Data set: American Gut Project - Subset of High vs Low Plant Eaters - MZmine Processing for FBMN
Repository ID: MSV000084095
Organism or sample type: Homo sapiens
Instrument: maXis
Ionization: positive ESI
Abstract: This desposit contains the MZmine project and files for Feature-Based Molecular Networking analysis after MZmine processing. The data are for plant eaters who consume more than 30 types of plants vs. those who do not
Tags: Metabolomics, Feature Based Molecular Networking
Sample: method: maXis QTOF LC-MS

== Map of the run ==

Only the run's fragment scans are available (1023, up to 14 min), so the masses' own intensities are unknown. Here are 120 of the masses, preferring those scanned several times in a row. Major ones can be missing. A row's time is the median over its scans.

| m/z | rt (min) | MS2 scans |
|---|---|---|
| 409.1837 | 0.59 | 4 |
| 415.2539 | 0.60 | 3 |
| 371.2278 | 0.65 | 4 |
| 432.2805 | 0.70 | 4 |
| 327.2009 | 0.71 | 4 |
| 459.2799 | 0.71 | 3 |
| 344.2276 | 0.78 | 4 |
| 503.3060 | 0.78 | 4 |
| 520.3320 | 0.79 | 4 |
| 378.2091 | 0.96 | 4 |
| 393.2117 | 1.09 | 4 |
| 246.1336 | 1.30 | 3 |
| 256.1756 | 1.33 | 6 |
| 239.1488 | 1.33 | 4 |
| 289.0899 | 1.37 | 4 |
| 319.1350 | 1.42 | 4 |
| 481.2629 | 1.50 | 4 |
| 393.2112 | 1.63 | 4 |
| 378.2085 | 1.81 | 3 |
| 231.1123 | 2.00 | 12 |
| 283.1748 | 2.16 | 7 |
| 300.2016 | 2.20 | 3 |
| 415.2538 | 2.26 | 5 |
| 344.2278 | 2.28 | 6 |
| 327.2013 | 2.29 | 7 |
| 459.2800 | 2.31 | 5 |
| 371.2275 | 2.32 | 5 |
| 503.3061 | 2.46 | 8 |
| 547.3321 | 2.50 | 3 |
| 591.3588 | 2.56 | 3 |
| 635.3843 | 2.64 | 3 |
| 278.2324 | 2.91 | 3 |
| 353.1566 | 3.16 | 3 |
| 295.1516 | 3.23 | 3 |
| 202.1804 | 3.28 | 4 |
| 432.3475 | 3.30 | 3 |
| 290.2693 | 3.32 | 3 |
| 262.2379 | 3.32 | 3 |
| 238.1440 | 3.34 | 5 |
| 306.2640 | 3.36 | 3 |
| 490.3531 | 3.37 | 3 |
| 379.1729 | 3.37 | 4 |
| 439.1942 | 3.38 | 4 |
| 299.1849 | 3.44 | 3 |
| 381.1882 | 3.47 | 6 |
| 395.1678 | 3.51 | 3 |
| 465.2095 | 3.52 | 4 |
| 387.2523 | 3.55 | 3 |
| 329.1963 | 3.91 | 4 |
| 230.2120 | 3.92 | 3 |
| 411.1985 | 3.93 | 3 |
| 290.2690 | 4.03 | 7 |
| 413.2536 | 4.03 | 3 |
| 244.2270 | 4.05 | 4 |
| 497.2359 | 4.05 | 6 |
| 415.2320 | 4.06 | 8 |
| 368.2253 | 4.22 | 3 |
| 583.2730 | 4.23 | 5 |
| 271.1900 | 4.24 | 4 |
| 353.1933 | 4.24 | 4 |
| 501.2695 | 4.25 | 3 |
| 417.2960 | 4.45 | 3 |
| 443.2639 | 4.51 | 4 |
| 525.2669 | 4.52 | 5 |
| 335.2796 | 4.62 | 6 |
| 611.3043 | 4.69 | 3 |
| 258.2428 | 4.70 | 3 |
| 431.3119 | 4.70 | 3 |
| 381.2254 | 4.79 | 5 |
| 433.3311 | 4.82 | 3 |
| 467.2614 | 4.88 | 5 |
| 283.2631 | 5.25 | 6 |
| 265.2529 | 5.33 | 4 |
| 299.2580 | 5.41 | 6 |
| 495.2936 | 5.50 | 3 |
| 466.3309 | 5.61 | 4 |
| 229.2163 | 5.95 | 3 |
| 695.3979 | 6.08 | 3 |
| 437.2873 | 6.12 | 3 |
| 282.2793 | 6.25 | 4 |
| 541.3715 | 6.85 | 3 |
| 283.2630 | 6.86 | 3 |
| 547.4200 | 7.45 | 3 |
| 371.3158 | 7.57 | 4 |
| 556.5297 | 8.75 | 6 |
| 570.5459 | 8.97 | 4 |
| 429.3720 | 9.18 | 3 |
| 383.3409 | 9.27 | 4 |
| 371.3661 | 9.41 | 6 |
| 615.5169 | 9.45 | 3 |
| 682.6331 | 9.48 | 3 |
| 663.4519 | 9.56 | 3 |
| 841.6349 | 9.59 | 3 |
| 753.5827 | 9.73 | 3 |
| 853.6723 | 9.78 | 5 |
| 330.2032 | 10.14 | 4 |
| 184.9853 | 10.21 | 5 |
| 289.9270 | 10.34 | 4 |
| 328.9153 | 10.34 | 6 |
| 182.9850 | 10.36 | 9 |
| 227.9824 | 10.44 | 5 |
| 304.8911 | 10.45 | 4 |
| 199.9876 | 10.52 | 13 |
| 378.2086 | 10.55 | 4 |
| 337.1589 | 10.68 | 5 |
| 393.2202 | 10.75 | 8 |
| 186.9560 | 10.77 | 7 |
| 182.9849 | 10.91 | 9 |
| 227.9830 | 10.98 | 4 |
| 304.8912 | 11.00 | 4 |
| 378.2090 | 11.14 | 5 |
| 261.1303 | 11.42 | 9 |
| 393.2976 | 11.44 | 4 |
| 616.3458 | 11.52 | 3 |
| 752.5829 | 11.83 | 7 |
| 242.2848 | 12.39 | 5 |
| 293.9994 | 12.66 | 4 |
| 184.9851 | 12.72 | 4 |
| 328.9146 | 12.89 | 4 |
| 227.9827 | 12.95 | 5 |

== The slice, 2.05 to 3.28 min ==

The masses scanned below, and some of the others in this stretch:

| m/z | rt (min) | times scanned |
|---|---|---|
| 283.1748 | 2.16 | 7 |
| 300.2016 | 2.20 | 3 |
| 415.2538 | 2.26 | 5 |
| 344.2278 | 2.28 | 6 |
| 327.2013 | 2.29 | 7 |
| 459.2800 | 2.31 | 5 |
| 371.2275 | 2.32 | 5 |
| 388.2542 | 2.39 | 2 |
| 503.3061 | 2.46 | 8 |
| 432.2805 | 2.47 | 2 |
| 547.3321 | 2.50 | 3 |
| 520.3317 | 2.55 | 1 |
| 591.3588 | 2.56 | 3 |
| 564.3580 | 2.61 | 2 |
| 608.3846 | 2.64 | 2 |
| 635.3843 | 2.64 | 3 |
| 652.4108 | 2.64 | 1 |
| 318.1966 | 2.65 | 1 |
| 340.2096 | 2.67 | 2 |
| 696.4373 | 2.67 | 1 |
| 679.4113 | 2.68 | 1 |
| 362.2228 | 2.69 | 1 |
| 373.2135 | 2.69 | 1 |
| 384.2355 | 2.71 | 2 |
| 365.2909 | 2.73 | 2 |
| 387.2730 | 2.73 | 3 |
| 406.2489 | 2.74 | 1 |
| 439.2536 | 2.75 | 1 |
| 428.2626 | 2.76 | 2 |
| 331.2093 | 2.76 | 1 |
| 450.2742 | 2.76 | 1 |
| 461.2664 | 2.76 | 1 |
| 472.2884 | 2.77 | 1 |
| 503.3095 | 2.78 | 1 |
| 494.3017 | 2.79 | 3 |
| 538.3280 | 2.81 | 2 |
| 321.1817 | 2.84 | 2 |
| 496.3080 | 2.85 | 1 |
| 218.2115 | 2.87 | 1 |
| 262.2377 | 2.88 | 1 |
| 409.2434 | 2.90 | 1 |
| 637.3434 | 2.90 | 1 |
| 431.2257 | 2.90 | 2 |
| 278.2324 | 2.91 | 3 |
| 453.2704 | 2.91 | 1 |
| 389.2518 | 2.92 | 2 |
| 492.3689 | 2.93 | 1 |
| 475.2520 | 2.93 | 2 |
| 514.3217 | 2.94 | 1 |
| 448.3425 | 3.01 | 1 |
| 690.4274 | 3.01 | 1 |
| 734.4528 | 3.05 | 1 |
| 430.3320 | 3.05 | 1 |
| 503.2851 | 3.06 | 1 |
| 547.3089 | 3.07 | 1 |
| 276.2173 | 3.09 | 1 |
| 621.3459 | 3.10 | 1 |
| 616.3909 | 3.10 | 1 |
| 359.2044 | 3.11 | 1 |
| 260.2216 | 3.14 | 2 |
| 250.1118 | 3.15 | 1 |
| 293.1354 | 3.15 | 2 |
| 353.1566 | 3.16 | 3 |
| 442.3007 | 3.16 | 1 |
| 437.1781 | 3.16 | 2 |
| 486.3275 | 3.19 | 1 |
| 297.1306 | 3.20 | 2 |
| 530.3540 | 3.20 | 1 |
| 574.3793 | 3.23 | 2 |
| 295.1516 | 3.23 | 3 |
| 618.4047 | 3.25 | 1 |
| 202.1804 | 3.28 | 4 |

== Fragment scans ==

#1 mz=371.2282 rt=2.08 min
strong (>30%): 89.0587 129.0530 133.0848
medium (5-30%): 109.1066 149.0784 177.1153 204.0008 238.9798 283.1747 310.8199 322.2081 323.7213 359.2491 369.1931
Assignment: By mass alone: 133.0848 C6H13O3+, 89.0587 C4H9O2+. Possible markers: 133.0848 (polyethylene glycol unit), 89.0587 (polyethylene glycol unit). No formula scored well. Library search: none.

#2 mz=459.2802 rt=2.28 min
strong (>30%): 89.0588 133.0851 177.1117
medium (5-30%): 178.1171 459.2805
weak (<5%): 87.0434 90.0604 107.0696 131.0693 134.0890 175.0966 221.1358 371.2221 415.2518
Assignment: Tentative: decaethylene glycol (C20H42O11, [M+H]+), OCCOCCOCCOCCOCCOCCOCCOCCOCCOCCO, or a close isomer.
Annotated peaks:
- 87.0434 C4H7O2+
- 89.0588 C4H9O2+
- 107.0696 C4H11O3+
- 131.0693 C6H11O3+
- 133.0851 C6H13O3+
- 177.1117 C8H17O4+
- 415.2518 C18H39O10+ loss of C2H4O
- 459.2805 C20H43O11+ precursor

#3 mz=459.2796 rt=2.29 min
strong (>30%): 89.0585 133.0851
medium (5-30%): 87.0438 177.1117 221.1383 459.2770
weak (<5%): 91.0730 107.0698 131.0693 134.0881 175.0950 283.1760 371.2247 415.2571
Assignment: [M+H]+ of C20H42O11: decaethylene glycol, OCCOCCOCCOCCOCCOCCOCCOCCOCCOCCO. Confidence 0.90. Likely class: Organooxygen compounds.
Annotated peaks:
- 87.0438 C4H7O2+
- 89.0585 C4H9O2+ from *CCOCCO
- 133.0851 C6H13O3+ from *CCOCCOCCO
- 177.1117 C8H17O4+ from *CCOCCOCCOCCO
- 459.2770 C20H43O11+ precursor
Chance of each structure for C20H42O11 [M+H]+:
- decaethylene glycol, OCCOCCOCCOCCOCCOCCOCCOCCOCCOCCO: 0.90
- something else: 0.10

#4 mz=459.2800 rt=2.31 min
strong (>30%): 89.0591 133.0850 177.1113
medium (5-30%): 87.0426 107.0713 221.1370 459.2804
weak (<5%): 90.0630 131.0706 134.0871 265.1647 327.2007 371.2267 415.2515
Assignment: C20H42O11, [M+H]+: decaethylene glycol or an isomer (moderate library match). OCCOCCOCCOCCOCCOCCOCCOCCOCCOCCO.
Annotated peaks:
- 87.0426 C4H7O2+
- 89.0591 C4H9O2+
- 133.0850 C6H13O3+
- 177.1113 C8H17O4+
- 221.1370 C10H21O5+
- 327.2007 C14H31O8+
- 371.2267 C16H35O9+ loss of C4H8O2
- 415.2515 C18H39O10+ loss of C2H4O
- 459.2804 C20H43O11+ precursor

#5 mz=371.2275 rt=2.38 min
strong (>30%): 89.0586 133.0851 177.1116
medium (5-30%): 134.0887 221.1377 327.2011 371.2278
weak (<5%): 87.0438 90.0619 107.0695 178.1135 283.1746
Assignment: [M+H]+ of C16H34O9: Octaethylene glycol, OCCOCCOCCOCCOCCOCCOCCOCCO. Confidence 0.92. Likely class: Organooxygen compounds.
Annotated peaks:
- 89.0586 C4H9O2+ from *CCOCCO
- 107.0695 C4H11O3+ from *OCCOCCO
- 133.0851 C6H13O3+ from *CCOCCOCCO
- 177.1116 C8H17O4+ from *CCOCCOCCOCCO
- 221.1377 C10H21O5+ from *CCOCCOCCOCCOCCO
- 283.1746 C12H27O7+ from *OCCOCCOCCOCCOCCOCCO
- 371.2278 C16H35O9+ precursor
Chance of each structure for C16H34O9 [M+H]+:
- Octaethylene glycol, OCCOCCOCCOCCOCCOCCOCCOCCO: 0.92
- something else: 0.08

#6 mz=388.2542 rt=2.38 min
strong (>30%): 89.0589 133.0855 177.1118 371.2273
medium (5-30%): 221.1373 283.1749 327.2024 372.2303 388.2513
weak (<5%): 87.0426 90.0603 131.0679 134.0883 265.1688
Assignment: Comes out with scan 5, and together they fit one molecule, C16H34O9, as [M+H]+ there and [M+NH4]+ here. [M+NH4]+ of C16H34O9: Octaethylene glycol, OCCOCCOCCOCCOCCOCCOCCOCCO. Confidence 0.90.
Annotated peaks:
- 87.0426 C4H7O2+
- 89.0589 C4H9O2+ from *CCOCCO
- 133.0855 C6H13O3+ from *CCOCCOCCO
- 177.1118 C8H17O4+ from *CCOCCOCCOCCO
- 388.2513 C16H38NO9+ precursor
Chance of each structure for C16H34O9 [M+NH4]+:
- Octaethylene glycol, OCCOCCOCCOCCOCCOCCOCCOCCO: 0.90
- something else: 0.10

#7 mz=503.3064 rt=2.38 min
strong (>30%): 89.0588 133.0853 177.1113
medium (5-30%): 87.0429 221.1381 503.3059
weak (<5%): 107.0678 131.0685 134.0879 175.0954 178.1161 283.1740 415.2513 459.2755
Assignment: C22H46O12, seen as [M+H]+. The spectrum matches undecaethylene glycol, OCCOCCOCCOCCOCCOCCOCCOCCOCCOCCOCCO (MSI level 2).
Annotated peaks:
- 87.0429 C4H7O2+
- 89.0588 C4H9O2+ from *CCOCCO
- 133.0853 C6H13O3+ from *CCOCCOCCO
- 175.0954 C8H15O4+
- 177.1113 C8H17O4+ from *CCOCCOCCOCCO
- 221.1381 C10H21O5+ from *CCOCCOCCOCCOCCO
- 283.1740 C12H27O7+ from *OCCOCCOCCOCCOCCOCCO
- 503.3059 C22H47O12+ precursor

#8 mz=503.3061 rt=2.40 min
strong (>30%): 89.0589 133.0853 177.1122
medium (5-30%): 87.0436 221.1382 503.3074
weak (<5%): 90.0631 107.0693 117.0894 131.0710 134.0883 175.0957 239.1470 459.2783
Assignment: Neutral formula C22H46O12 ([M+H]+); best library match undecaethylene glycol, SMILES OCCOCCOCCOCCOCCOCCOCCOCCOCCOCCOCCO.
Annotated peaks:
- 87.0436 C4H7O2+
- 89.0589 C4H9O2+ from *CCOCCO
- 107.0693 C4H11O3+ from *OCCOCCO
- 133.0853 C6H13O3+ from *CCOCCOCCO
- 175.0957 C8H15O4+
- 221.1382 C10H21O5+ from *CCOCCOCCOCCOCCO
- 239.1470 C10H23O6+ from *OCCOCCOCCOCCOCCO
- 503.3074 C22H47O12+ precursor

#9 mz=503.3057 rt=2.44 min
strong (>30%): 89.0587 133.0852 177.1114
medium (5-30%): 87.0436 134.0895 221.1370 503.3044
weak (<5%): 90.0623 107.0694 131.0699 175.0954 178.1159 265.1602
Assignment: Level 2: undecaethylene glycol | C22H46O12 | [M+H]+ | OCCOCCOCCOCCOCCOCCOCCOCCOCCOCCOCCO.
Annotated peaks:
- 87.0436 C4H7O2+
- 89.0587 C4H9O2+ from *CCOCCO
- 107.0694 C4H11O3+ from *OCCOCCO
- 131.0699 C6H11O3+
- 133.0852 C6H13O3+ from *CCOCCOCCO
- 175.0954 C8H15O4+
- 177.1114 C8H17O4+ from *CCOCCOCCOCCO
- 221.1370 C10H21O5+ from *CCOCCOCCOCCOCCO
- 503.3044 C22H47O12+ precursor

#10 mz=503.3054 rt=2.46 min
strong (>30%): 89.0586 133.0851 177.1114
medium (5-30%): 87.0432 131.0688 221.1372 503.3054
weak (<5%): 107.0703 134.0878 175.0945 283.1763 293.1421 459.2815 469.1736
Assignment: Neutral formula C22H46O12 ([M+H]+); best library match undecaethylene glycol, SMILES OCCOCCOCCOCCOCCOCCOCCOCCOCCOCCOCCO.
Annotated peaks:
- 87.0432 C4H7O2+
- 89.0586 C4H9O2+ from *CCOCCO
- 107.0703 C4H11O3+ from *OCCOCCO
- 131.0688 C6H11O3+
- 133.0851 C6H13O3+ from *CCOCCOCCO
- 177.1114 C8H17O4+ from *CCOCCOCCOCCO
- 221.1372 C10H21O5+ from *CCOCCOCCOCCOCCO
- 503.3054 C22H47O12+ precursor

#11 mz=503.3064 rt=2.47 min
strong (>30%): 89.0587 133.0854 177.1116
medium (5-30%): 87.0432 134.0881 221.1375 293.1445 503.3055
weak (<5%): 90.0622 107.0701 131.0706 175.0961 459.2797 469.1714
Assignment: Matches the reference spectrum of undecaethylene glycol. Formula C22H46O12, ion [M+H]+, structure OCCOCCOCCOCCOCCOCCOCCOCCOCCOCCOCCO.
Annotated peaks:
- 87.0432 C4H7O2+
- 89.0587 C4H9O2+ from *CCOCCO
- 107.0701 C4H11O3+ from *OCCOCCO
- 131.0706 C6H11O3+
- 133.0854 C6H13O3+ from *CCOCCOCCO
- 175.0961 C8H15O4+
- 177.1116 C8H17O4+ from *CCOCCOCCOCCO
- 221.1375 C10H21O5+ from *CCOCCOCCOCCOCCO
- 503.3055 C22H47O12+ precursor

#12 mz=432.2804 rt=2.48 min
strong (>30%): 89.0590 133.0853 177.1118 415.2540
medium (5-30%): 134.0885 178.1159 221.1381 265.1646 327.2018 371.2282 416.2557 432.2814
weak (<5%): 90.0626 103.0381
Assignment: The ion is C18H42NO10+. Confidence 1.00.
Annotated peaks:
- 89.0590 C4H9O2+
- 103.0381 C4H7O3+
- 133.0853 C6H13O3+
- 177.1118 C8H17O4+
- 221.1381 C10H21O5+
- 432.2814 C18H42NO10+ precursor

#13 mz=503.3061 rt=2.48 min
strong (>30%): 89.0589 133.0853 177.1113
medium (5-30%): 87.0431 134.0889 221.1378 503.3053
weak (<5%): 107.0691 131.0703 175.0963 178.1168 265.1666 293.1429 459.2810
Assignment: [M+H]+, C22H46O12, OCCOCCOCCOCCOCCOCCOCCOCCOCCOCCOCCO, undecaethylene glycol [level 2].
Annotated peaks:
- 87.0431 C4H7O2+
- 89.0589 C4H9O2+ from *CCOCCO
- 107.0691 C4H11O3+ from *OCCOCCO
- 131.0703 C6H11O3+
- 133.0853 C6H13O3+ from *CCOCCOCCO
- 175.0963 C8H15O4+
- 177.1113 C8H17O4+ from *CCOCCOCCOCCO
- 221.1378 C10H21O5+ from *CCOCCOCCOCCOCCO
- 503.3053 C22H47O12+ precursor

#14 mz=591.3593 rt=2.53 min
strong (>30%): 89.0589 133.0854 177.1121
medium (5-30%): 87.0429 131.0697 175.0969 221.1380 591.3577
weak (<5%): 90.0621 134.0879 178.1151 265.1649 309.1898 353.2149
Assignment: [M+H]+, C26H54O14, OCCOCCOCCOCCOCCOCCOCCOCCOCCOCCOCCOCCOCCO, HO-PEG13-OH [level 2].
Annotated peaks:
- 87.0429 C4H7O2+
- 89.0589 C4H9O2+ from *CCOCCO
- 131.0697 C6H11O3+
- 133.0854 C6H13O3+ from *CCOCCOCCO
- 177.1121 C8H17O4+ from *CCOCCOCCOCCO
- 221.1380 C10H21O5+ from *CCOCCOCCOCCOCCO
- 591.3577 C26H55O14+ precursor

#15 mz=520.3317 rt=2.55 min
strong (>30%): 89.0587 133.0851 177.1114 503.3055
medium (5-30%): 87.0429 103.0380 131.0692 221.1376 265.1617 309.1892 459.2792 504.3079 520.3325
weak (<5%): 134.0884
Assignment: [M+NH4]+ of C22H46O12, probably undecaethylene glycol, OCCOCCOCCOCCOCCOCCOCCOCCOCCOCCOCCO. Confidence 0.85.
Annotated peaks:
- 87.0429 C4H7O2+
- 89.0587 C4H9O2+ from *CCOCCO
- 103.0380 C4H7O3+
- 131.0692 C6H11O3+
- 133.0851 C6H13O3+ from *CCOCCOCCO
- 177.1114 C8H17O4+ from *CCOCCOCCOCCO
- 221.1376 C10H21O5+ from *CCOCCOCCOCCOCCO
- 459.2792 C20H43O11+ from *OCCOCCOCCOCCOCCOCCOCCOCCOCCOCCO
- 520.3325 C22H50NO12+ precursor
Chance of each structure for C22H46O12 [M+NH4]+:
- undecaethylene glycol, OCCOCCOCCOCCOCCOCCOCCOCCOCCOCCOCCO: 0.85
- something else: 0.15

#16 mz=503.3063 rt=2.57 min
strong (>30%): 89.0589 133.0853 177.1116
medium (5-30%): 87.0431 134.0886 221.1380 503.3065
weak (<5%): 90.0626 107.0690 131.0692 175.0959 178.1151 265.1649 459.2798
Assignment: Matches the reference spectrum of undecaethylene glycol. Formula C22H46O12, ion [M+H]+, structure OCCOCCOCCOCCOCCOCCOCCOCCOCCOCCOCCO.
Annotated peaks:
- 87.0431 C4H7O2+
- 89.0589 C4H9O2+ from *CCOCCO
- 107.0690 C4H11O3+ from *OCCOCCO
- 131.0692 C6H11O3+
- 133.0853 C6H13O3+ from *CCOCCOCCO
- 175.0959 C8H15O4+
- 177.1116 C8H17O4+ from *CCOCCOCCOCCO
- 221.1380 C10H21O5+ from *CCOCCOCCOCCOCCO
- 503.3065 C22H47O12+ precursor

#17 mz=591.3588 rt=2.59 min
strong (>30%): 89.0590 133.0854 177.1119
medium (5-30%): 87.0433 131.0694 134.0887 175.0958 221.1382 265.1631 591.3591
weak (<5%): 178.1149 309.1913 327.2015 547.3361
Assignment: Level 2: HO-PEG13-OH | C26H54O14 | [M+H]+ | OCCOCCOCCOCCOCCOCCOCCOCCOCCOCCOCCOCCOCCO.
Annotated peaks:
- 87.0433 C4H7O2+
- 89.0590 C4H9O2+ from *CCOCCO
- 131.0694 C6H11O3+
- 133.0854 C6H13O3+ from *CCOCCOCCO
- 175.0958 C8H15O4+
- 177.1119 C8H17O4+ from *CCOCCOCCOCCO
- 265.1631 C12H25O6+ from *CCOCCOCCOCCOCCOCCO
- 591.3591 C26H55O14+ precursor

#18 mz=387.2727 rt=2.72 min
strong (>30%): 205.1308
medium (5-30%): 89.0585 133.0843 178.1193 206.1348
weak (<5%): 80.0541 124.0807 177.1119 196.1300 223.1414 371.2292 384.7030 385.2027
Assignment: Tentative composition C20H36N4NaO2+. A better scan would help confirm this. Confidence 0.87.
Annotated peaks:
- 178.1193 C9H17NNaO+
- 205.1308 C10H18N2NaO+

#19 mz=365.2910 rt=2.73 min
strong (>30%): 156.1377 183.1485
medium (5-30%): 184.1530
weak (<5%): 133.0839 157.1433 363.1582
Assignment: The ion is C20H37N4O2+. Confidence 0.97.
Annotated peaks:
- 156.1377 C9H18NO+
- 183.1485 C10H19N2O+

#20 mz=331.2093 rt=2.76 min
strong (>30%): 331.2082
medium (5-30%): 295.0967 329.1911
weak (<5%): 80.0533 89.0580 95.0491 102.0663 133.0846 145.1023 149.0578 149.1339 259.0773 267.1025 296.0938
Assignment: By mass alone: 95.0491 C6H7O+. No formula scored well. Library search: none.

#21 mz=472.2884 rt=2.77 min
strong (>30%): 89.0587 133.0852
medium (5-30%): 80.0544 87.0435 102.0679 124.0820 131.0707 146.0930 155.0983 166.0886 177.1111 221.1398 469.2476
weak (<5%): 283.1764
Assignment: By mass alone: 133.0852 C6H13O3+, 89.0587 C4H9O2+, 87.0435 C4H7O2+. Possible markers: 133.0852 (polyethylene glycol unit), 89.0587 (polyethylene glycol unit). No formula scored well. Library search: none.

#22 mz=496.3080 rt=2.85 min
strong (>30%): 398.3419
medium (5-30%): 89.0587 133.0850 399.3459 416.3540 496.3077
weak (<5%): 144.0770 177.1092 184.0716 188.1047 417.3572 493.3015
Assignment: By mass alone: 133.0850 C6H13O3+, 89.0587 C4H9O2+. No formula scored well. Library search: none.

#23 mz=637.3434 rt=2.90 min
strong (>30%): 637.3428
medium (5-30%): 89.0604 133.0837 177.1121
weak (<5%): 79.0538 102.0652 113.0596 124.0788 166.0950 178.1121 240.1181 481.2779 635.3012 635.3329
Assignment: By mass alone: 113.0596 C6H9O2+, 102.0652 C3H8N3O+, 79.0538 C6H7+. No formula scored well. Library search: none.

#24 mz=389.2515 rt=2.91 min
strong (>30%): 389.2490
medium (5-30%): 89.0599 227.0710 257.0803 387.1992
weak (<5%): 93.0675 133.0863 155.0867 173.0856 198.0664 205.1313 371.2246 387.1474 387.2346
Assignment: No formula scored well. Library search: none.

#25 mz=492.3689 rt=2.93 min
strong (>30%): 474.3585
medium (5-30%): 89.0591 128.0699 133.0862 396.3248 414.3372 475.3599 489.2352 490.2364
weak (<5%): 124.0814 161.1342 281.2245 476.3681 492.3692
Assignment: By mass alone: 128.0699 C6H10NO2+, 89.0591 C4H9O2+. No formula scored well. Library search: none.

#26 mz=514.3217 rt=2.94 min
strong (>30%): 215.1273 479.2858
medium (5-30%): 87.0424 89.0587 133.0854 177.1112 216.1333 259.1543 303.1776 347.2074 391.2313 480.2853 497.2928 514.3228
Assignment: C23H48NO11+; most likely C23H44O11 as [M+NH4]+. No structure assigned. Confidence 0.78.
Annotated peaks:
- 89.0587 C4H9O2+
- 133.0854 C6H13O3+
- 177.1112 C8H17O4+
- 215.1273 C11H19O4+
- 497.2928 C23H45O11+ loss of NH3
- 514.3228 C23H48NO11+ precursor

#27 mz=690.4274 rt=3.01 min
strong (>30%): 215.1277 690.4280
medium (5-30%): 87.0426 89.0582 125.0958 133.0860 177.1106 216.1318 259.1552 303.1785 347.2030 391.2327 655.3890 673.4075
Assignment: C31H64NO15+; most likely C31H60O15 as [M+NH4]+. No structure assigned.

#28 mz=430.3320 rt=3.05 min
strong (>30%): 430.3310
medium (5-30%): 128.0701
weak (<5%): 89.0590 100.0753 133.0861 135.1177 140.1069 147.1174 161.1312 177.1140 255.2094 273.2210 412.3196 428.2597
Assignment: Tentative composition C27H44NO3+. Confidence 0.55.
Annotated peaks:
- 100.0753 C5H10NO+
- 128.0701 C6H10NO2+
- 140.1069 C8H14NO+
- 161.1312 C12H17+
- 255.2094 C19H27+
- 412.3196 C27H42NO2+ loss of H2O
- 430.3310 C27H44NO3+ precursor

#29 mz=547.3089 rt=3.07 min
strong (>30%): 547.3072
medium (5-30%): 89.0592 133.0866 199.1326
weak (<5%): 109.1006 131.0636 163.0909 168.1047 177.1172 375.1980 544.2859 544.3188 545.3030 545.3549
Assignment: Tentative composition C27H47O11+. A better scan would help confirm this.

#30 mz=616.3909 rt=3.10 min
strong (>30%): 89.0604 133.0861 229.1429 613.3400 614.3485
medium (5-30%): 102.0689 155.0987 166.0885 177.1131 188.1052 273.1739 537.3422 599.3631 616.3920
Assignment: Precursor loses NH3 to 599.3631. No formula scored well. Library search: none.

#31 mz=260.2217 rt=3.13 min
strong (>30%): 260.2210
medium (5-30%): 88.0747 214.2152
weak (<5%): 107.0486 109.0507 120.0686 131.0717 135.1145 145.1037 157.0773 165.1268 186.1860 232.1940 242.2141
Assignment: C14H30NO3+; most likely C14H29NO3 as [M+H]+. No structure assigned. Confidence 0.99. Likely class: Carboxylic acids and derivatives.
Annotated peaks:
- 88.0747 C4H10NO+
- 107.0486 C7H7O+
- 165.1268 C11H17O+
- 214.2152 C13H28NO+ loss of CH2O2
- 260.2210 C14H30NO3+ precursor
Chance of each structure for C14H29NO3 [M+H]+:
- 2-(2-hydroxyethylamino)dodecanoic acid, CCCCCCCCCCC(NCCO)C(=O)O: 0.13
- 2-(decylamino)-4-hydroxybutanoic acid, CCCCCCCCCCNC(CCO)C(=O)O: 0.12
- CCCCCCCCCCN(CCO)CC(=O)O (in silico): 0.06
- something else: 0.69

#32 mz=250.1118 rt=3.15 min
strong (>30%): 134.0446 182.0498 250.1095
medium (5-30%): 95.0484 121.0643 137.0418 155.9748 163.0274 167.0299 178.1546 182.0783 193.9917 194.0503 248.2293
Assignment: Tentative composition C11H16N5S+. A better scan would help confirm this.

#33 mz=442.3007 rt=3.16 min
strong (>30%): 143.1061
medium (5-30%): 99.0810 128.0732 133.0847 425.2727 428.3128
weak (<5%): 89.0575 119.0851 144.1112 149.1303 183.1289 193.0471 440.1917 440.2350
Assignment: Tentative composition C20H44NO9+. Confidence 0.59.
Annotated peaks:
- 133.0847 C6H13O3+
- 143.1061 C8H15O2+
- 425.2727 C20H41O9+ loss of NH3

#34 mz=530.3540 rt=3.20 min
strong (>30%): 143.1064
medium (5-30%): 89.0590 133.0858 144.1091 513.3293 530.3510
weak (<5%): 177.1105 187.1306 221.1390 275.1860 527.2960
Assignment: [M+NH4]+ of C24H48O11, probably CCCCCC(=O)OCCOCCOCCOCCOCCOCCOCCOCCOCCO. Confidence 0.72.
Annotated peaks:
- 89.0590 C4H9O2+ from *CCOCCO
- 133.0858 C6H13O3+ from *CCOCCOCCO
- 143.1064 C8H15O2+ from *CCOC(=O)CCCCC
- 530.3510 C24H52NO11+ precursor
Chance of each structure for C24H48O11 [M+NH4]+:
- CCCCCC(=O)OCCOCCOCCOCCOCCOCCOCCOCCOCCO: 0.72
- something else: 0.28

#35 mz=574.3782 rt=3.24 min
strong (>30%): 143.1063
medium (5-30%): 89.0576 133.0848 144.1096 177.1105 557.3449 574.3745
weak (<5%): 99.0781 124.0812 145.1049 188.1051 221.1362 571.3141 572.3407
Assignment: [M+NH4]+ of C26H52O12; best candidate, uncertain: CCCCCC(=O)OCCOCCOCCOCCOCCOCCOCCOCCOCCOCCO. A better scan would help confirm this. Confidence 0.65.
Annotated peaks:
- 133.0848 C6H13O3+
- 143.1063 C8H15O2+
- 177.1105 C8H17O4+
- 574.3745 C26H56NO12+ precursor
Chance of each structure for C26H52O12 [M+NH4]+:
- CCCCCC(=O)OCCOCCOCCOCCOCCOCCOCCOCCOCCOCCO: 0.65
- something else: 0.35

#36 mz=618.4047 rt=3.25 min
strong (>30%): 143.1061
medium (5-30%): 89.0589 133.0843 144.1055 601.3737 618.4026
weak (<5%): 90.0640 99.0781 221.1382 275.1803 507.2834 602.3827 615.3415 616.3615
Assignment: Tentative composition C28H60NO13+. This spectrum alone may not be enough to confirm it. Confidence 0.56.
Annotated peaks:
- 89.0589 C4H9O2+
- 133.0843 C6H13O3+
- 143.1061 C8H15O2+
- 618.4026 C28H60NO13+ precursor
Chance of each structure for C28H56O13 [M+NH4]+:
- C=CCOCCOCCOCCOCCOCCOCCOCCOCCOCCOCCOCCOCCOC: 0.31
- COCCOCCOCCOCCOCCOCCOCCOCCOCCOCCOCCOC1CCCCO1: 0.03
- something else: 0.66

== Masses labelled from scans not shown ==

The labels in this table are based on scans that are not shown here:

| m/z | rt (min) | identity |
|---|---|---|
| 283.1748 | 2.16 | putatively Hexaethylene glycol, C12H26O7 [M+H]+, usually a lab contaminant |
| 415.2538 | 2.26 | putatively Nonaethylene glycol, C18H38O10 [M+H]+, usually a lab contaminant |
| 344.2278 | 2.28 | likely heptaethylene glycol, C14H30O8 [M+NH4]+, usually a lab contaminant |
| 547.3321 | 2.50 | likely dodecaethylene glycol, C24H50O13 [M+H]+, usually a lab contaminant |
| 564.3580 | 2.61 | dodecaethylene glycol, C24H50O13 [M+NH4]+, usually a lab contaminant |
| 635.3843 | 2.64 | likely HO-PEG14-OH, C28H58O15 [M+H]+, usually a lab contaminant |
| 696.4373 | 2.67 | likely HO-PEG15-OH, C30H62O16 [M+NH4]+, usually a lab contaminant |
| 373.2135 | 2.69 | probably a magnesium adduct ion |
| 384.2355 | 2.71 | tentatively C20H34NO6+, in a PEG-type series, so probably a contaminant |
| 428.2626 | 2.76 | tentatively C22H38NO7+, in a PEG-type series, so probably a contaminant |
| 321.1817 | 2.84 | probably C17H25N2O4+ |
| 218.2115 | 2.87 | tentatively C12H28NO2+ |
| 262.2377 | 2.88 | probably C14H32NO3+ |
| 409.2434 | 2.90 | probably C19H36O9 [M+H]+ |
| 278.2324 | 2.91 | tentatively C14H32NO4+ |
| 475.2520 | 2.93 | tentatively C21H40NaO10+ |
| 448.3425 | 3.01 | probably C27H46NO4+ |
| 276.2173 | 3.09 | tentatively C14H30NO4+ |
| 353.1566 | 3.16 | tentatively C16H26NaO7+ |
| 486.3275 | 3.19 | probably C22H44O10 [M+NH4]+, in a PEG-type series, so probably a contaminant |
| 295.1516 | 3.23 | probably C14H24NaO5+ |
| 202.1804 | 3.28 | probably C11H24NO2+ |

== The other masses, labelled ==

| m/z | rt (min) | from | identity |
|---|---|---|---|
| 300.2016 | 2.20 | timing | probably [M+NH4]+ of the molecule that gives 283.1748 (putatively Hexaethylene glycol), usually a lab contaminant |
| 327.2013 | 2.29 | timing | probably [M+H]+ of the molecule that gives 344.2278 (likely heptaethylene glycol), usually a lab contaminant |
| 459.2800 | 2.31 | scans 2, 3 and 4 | decaethylene glycol, C20H42O11 [M+H]+, usually a lab contaminant |
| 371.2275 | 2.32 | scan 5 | Octaethylene glycol, C16H34O9 [M+H]+, usually a lab contaminant |
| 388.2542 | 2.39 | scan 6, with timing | probably [M+NH4]+ of the molecule that gives 371.2275 (Octaethylene glycol), usually a lab contaminant |
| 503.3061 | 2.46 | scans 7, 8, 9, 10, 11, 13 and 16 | putatively undecaethylene glycol, C22H46O12 [M+H]+, usually a lab contaminant |
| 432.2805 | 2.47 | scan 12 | C18H42NO10+ |
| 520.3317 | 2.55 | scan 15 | likely undecaethylene glycol, C22H46O12 [M+NH4]+, usually a lab contaminant |
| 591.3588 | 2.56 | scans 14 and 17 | putatively HO-PEG13-OH, C26H54O14 [M+H]+, usually a lab contaminant |
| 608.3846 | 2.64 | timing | probably [M+NH4]+ of the molecule that gives 591.3588 (putatively HO-PEG13-OH), usually a lab contaminant |
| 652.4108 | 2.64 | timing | probably [M+NH4]+ of the molecule that gives 635.3843 (likely HO-PEG14-OH), usually a lab contaminant |
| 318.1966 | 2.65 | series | likely a PEG-type polymer or detergent, in a series with steps of C2H4O |
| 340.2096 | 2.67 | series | likely a PEG-type polymer or detergent, in a series with steps of C2H4O |
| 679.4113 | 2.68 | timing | probably [M+H]+ of the molecule that gives 696.4373 (likely HO-PEG15-OH), usually a lab contaminant |
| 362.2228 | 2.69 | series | likely a PEG-type polymer or detergent, in a series with steps of C2H4O |
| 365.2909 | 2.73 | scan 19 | C20H37N4O2+ |
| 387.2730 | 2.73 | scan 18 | tentatively C20H36N4NaO2+ |
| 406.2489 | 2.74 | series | likely a PEG-type polymer or detergent, in a series with steps of C2H4O |
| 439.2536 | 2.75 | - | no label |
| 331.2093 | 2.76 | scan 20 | no label |
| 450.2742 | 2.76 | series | likely a PEG-type polymer or detergent, in a series with steps of C2H4O |
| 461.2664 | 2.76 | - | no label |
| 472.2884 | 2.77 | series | likely a PEG-type polymer or detergent, in a series with steps of C2H4O |
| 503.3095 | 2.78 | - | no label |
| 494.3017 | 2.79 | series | likely a PEG-type polymer or detergent, in a series with steps of C2H4O |
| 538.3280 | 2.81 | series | likely a PEG-type polymer or detergent, in a series with steps of C2H4O |
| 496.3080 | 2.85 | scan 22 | no label |
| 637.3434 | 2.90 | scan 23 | no label |
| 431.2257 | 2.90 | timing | probably [M+Na]+ of the molecule that gives 409.2434 (C19H36O9) |
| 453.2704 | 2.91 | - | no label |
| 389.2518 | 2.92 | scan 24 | no label |
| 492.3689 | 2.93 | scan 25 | no label |
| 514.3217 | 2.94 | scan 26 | probably C23H44O11 [M+NH4]+ |
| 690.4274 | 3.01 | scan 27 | probably C31H60O15 [M+NH4]+ |
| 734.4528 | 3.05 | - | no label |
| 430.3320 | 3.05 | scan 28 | tentatively C27H44NO3+ |
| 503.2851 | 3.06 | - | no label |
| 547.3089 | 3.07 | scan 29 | tentatively C27H47O11+ |
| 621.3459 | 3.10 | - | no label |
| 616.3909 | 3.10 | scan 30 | no label |
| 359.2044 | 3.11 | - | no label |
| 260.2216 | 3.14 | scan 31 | probably C14H29NO3 [M+H]+ |
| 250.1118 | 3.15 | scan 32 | tentatively C11H16N5S+ |
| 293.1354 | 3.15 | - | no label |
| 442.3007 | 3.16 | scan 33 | tentatively C20H44NO9+, in a PEG-type series, so probably a contaminant |
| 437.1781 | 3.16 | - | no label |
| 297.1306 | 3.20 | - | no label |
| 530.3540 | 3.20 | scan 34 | likely CCCCCC(=O)OCCOCCOCCOCCOCCOCCOCCOCCOCCO, C24H48O11 [M+NH4]+, usually a lab contaminant |
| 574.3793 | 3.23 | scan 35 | tentatively CCCCCC(=O)OCCOCCOCCOCCOCCOCCOCCOCCOCCOCCO, C26H52O12 [M+NH4]+, usually a lab contaminant |
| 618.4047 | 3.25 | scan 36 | tentatively C28H60NO13+, in a PEG-type series, so probably a contaminant |

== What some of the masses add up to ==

- At 2.16 min, 2 masses probably come from one molecule, putatively Hexaethylene glycol (C12H26O7), usually a lab contaminant: 283.1748 [M+H]+ and 300.2016 [M+NH4]+.
- At 2.28 min, 2 masses probably come from one molecule, likely heptaethylene glycol (C14H30O8), usually a lab contaminant: 344.2278 [M+NH4]+ and 327.2013 [M+H]+.
- At 2.32 min, 2 masses probably come from one molecule, Octaethylene glycol (C16H34O9), usually a lab contaminant: 371.2275 [M+H]+ and 388.2542 [M+NH4]+.
- At 2.56 min, 2 masses probably come from one molecule, putatively HO-PEG13-OH (C26H54O14), usually a lab contaminant: 591.3588 [M+H]+ and 608.3846 [M+NH4]+.
- At 2.64 min, 2 masses probably come from one molecule, likely HO-PEG14-OH (C28H58O15), usually a lab contaminant: 635.3843 [M+H]+ and 652.4108 [M+NH4]+.
- At 2.67 min, 2 masses probably come from one molecule, likely HO-PEG15-OH (C30H62O16), usually a lab contaminant: 696.4373 [M+NH4]+ and 679.4113 [M+H]+.
- At 2.90 min, 2 masses probably come from one molecule, C19H36O9: 409.2434 [M+H]+ and 431.2257 [M+Na]+.